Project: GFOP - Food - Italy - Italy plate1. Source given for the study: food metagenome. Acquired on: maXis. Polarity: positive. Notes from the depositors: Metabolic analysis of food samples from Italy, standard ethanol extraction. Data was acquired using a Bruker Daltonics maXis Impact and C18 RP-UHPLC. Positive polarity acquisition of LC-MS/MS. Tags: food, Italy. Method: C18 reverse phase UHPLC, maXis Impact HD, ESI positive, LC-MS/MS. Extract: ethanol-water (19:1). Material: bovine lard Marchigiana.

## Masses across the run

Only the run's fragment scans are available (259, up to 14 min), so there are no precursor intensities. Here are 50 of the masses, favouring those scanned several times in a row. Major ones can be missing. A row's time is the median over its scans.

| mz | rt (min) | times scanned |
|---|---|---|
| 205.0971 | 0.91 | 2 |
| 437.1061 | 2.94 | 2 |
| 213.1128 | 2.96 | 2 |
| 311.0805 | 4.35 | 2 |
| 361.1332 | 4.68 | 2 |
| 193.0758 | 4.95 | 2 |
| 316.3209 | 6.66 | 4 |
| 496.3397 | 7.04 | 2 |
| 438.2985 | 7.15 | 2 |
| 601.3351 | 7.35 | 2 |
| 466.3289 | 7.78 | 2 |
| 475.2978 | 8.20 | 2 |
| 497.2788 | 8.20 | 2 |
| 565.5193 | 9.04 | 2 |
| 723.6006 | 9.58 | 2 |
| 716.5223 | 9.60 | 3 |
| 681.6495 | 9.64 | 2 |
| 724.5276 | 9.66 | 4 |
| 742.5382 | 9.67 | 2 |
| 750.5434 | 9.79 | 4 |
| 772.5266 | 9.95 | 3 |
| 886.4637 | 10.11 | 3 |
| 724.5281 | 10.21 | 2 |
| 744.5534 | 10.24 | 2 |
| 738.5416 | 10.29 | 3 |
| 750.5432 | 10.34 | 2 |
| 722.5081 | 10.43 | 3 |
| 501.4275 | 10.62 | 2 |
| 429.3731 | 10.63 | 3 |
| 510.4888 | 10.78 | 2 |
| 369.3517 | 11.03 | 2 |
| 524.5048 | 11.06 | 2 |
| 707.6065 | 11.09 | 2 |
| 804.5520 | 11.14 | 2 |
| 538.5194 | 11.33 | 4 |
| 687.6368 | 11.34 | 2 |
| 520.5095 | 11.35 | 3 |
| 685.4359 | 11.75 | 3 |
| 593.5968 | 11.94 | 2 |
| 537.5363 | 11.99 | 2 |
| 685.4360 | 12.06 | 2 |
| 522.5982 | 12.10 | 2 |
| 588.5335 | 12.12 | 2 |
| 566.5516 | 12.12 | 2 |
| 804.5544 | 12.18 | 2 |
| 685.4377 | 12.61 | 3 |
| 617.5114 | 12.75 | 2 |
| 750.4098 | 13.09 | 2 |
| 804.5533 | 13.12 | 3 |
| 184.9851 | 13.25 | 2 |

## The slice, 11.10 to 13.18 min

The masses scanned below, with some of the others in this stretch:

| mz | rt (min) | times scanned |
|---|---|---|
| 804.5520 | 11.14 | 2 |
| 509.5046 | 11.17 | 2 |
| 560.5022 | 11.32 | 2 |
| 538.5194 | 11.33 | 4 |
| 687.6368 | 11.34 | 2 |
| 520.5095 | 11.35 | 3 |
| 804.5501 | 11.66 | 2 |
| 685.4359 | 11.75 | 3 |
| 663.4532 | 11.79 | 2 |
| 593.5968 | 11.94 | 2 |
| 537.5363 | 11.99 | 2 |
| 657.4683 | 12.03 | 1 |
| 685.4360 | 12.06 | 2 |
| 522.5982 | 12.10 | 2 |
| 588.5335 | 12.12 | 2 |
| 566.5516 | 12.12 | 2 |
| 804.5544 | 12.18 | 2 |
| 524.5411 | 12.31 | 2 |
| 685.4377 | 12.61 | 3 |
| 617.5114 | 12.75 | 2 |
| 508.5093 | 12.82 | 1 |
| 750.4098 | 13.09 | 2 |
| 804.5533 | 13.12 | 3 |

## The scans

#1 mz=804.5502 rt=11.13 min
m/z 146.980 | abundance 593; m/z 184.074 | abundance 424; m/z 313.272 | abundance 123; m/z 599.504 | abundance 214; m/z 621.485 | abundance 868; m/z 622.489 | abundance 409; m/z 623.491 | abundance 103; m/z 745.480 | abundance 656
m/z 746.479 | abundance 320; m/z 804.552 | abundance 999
C44H80NNaO8P+; most likely C44H80NO8P as [M+Na]+. No structure assigned. Class: Glycerophospholipids.
Peaks: m/z 313.272 C19H37O3+; m/z 599.504 C39H67O4+; m/z 745.480 C41H71NaO8P+; m/z 804.552 C44H80NNaO8P+ precursor

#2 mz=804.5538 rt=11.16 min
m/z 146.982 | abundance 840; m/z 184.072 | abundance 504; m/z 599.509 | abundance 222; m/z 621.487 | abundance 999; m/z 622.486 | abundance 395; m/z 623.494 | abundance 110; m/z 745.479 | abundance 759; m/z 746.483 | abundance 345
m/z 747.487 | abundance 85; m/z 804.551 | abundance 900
C44H80NNaO8P+; most likely C44H80NO8P as [M+Na]+. No structure assigned. Class: Glycerophospholipids.
Peaks: m/z 146.982 C2H5NaO4P+; m/z 745.479 C41H71NaO8P+; m/z 804.551 C44H80NNaO8P+ precursor

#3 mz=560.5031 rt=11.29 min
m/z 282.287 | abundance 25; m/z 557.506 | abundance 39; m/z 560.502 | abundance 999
Ion formula C34H67NNaO3+; adduct and structure open. Another ion of the same compound would help confirm this.

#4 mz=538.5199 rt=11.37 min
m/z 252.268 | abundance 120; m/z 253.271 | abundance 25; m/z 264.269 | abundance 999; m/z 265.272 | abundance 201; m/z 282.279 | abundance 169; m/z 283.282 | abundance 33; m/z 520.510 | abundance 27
Cer 18:1;O2/16:0, C34H67NO3, [M+H]+; ceramide by its class-specific fragments. Double-bond positions are not determined.
Peaks: m/z 252.268 C17H34N+; m/z 264.269 C18H34N+; m/z 282.279 C18H36NO+

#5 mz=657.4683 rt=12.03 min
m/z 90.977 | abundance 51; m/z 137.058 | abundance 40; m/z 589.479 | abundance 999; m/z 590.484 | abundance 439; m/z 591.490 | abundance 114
Formula candidates: C37H70O5PS+, score 0.09. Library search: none.

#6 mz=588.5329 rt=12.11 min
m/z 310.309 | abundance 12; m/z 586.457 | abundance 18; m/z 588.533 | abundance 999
Ion formula C36H71NNaO3+; adduct and structure open. Another ion of the same compound would help confirm this.

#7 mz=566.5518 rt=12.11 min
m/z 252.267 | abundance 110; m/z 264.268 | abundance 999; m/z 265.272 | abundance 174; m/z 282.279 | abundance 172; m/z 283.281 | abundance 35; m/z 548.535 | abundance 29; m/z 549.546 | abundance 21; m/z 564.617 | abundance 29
ceramide; Cer 18:1;O2/18:0; C36H71NO3; [M+H]+. Double-bond positions are not determined.
Peaks: m/z 252.267 C17H34N+; m/z 264.268 C18H34N+; m/z 282.279 C18H36NO+

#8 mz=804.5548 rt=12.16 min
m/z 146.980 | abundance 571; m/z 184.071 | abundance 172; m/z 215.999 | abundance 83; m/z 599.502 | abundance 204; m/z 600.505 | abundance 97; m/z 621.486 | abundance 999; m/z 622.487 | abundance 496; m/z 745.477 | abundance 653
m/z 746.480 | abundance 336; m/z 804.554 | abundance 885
C44H80NNaO8P+; most likely C44H80NO8P as [M+Na]+. No structure assigned. Class: Glycerophospholipids.
Peaks: m/z 745.477 C41H71NaO8P+; m/z 746.480 C41H72NaO8P+•; m/z 804.554 C44H80NNaO8P+ precursor

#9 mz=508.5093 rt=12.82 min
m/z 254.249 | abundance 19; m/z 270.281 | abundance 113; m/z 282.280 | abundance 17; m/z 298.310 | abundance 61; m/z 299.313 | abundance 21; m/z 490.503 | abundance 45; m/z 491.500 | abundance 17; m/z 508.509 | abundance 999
Ion formula probably C33H66NO2+.

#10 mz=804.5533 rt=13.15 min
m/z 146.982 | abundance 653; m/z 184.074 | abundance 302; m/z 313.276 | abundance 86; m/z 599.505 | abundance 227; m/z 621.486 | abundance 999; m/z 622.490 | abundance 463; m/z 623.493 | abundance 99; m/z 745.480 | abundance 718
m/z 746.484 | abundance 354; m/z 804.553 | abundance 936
C44H80NNaO8P+; most likely C44H80NO8P as [M+Na]+. No structure assigned. Class: Glycerophospholipids.
Peaks: m/z 146.982 C2H5NaO4P+; m/z 745.480 C41H71NaO8P+; m/z 804.553 C44H80NNaO8P+ precursor

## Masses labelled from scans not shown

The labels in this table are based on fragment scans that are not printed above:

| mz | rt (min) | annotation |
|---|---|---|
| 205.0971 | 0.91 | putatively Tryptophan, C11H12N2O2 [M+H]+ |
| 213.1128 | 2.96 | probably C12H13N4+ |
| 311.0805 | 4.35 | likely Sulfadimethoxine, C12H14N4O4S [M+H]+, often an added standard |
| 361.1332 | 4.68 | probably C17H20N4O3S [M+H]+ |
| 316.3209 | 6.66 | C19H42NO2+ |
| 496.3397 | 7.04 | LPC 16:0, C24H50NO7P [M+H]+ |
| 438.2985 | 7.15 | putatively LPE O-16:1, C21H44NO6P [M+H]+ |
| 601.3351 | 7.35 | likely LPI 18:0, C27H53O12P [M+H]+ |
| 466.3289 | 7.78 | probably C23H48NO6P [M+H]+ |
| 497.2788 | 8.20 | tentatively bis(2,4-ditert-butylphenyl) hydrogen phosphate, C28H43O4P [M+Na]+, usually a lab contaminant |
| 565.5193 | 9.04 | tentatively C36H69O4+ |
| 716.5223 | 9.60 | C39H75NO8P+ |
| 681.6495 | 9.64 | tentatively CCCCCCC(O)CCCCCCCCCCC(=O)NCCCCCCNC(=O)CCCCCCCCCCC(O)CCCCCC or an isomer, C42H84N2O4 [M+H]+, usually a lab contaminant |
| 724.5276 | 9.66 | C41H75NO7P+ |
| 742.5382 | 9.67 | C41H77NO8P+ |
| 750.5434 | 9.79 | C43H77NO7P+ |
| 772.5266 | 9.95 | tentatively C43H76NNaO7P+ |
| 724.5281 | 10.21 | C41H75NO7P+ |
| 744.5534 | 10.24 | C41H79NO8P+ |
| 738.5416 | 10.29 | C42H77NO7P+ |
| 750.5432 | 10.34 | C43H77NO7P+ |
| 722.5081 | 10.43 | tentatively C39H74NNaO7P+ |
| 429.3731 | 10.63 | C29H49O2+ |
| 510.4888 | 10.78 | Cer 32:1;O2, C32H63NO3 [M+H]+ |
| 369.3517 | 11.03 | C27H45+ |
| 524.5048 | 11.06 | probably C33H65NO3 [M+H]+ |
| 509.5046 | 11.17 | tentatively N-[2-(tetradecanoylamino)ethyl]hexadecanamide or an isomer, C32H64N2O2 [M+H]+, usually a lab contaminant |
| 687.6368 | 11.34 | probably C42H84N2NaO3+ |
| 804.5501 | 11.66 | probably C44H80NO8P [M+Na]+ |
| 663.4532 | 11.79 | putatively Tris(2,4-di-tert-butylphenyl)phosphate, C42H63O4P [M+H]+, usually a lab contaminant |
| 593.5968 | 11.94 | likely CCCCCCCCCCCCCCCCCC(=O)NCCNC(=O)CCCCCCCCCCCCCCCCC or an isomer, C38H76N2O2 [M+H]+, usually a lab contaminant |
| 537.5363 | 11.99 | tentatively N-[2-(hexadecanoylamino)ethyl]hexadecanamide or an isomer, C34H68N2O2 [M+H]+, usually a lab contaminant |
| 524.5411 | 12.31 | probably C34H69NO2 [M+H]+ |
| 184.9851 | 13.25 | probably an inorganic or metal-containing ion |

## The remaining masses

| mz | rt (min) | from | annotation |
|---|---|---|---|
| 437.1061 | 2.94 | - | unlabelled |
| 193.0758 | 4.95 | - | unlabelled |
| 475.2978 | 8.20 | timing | probably [M+H]+ of the molecule that gives 497.2788 (C28H43O4P), usually a lab contaminant |
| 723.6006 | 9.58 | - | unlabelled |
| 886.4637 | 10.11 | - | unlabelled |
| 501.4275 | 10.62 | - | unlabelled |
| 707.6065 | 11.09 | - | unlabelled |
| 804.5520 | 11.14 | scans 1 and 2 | probably C44H80NO8P [M+Na]+ |
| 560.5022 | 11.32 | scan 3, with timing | probably [M+Na]+ of the molecule that gives 538.5194 (Cer 18:1;O2/16:0) |
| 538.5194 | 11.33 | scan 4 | Cer 18:1;O2/16:0, C34H67NO3 [M+H]+ |
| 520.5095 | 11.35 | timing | probably [M+H-H2O]+ of the molecule that gives 538.5194 (Cer 18:1;O2/16:0) |
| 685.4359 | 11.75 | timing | probably [M+Na]+ of the molecule that gives 663.4532 (putatively Tris(2,4-di-tert-butylphenyl)phosphate), usually a lab contaminant |
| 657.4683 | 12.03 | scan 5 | unlabelled |
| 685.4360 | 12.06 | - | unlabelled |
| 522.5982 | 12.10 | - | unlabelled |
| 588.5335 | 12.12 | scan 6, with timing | probably [M+Na]+ of the molecule that gives 566.5516 (Cer 18:1;O2/18:0) |
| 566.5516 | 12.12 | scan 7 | Cer 18:1;O2/18:0, C36H71NO3 [M+H]+ |
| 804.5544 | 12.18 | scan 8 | probably C44H80NO8P [M+Na]+ |
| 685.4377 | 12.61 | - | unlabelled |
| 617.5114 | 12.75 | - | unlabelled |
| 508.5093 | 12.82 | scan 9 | tentatively C33H66NO2+ |
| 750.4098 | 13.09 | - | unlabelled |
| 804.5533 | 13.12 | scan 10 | probably C44H80NO8P [M+Na]+ |

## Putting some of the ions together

- At 8.20 min, 2 masses probably come from one molecule, tentatively bis(2,4-ditert-butylphenyl) hydrogen phosphate (C28H43O4P), usually a lab contaminant: 497.2788 [M+Na]+ and 475.2978 [M+H]+.
- At 11.33 min, 3 masses probably come from one molecule, Cer 18:1;O2/16:0 (C34H67NO3): 538.5194 [M+H]+, 560.5022 [M+Na]+ and 520.5095 [M+H-H2O]+.
- At 11.79 min, 2 masses probably come from one molecule, putatively Tris(2,4-di-tert-butylphenyl)phosphate (C42H63O4P), usually a lab contaminant: 663.4532 [M+H]+ and 685.4359 [M+Na]+.
- At 12.12 min, 2 masses probably come from one molecule, Cer 18:1;O2/18:0 (C36H71NO3): 566.5516 [M+H]+ and 588.5335 [M+Na]+.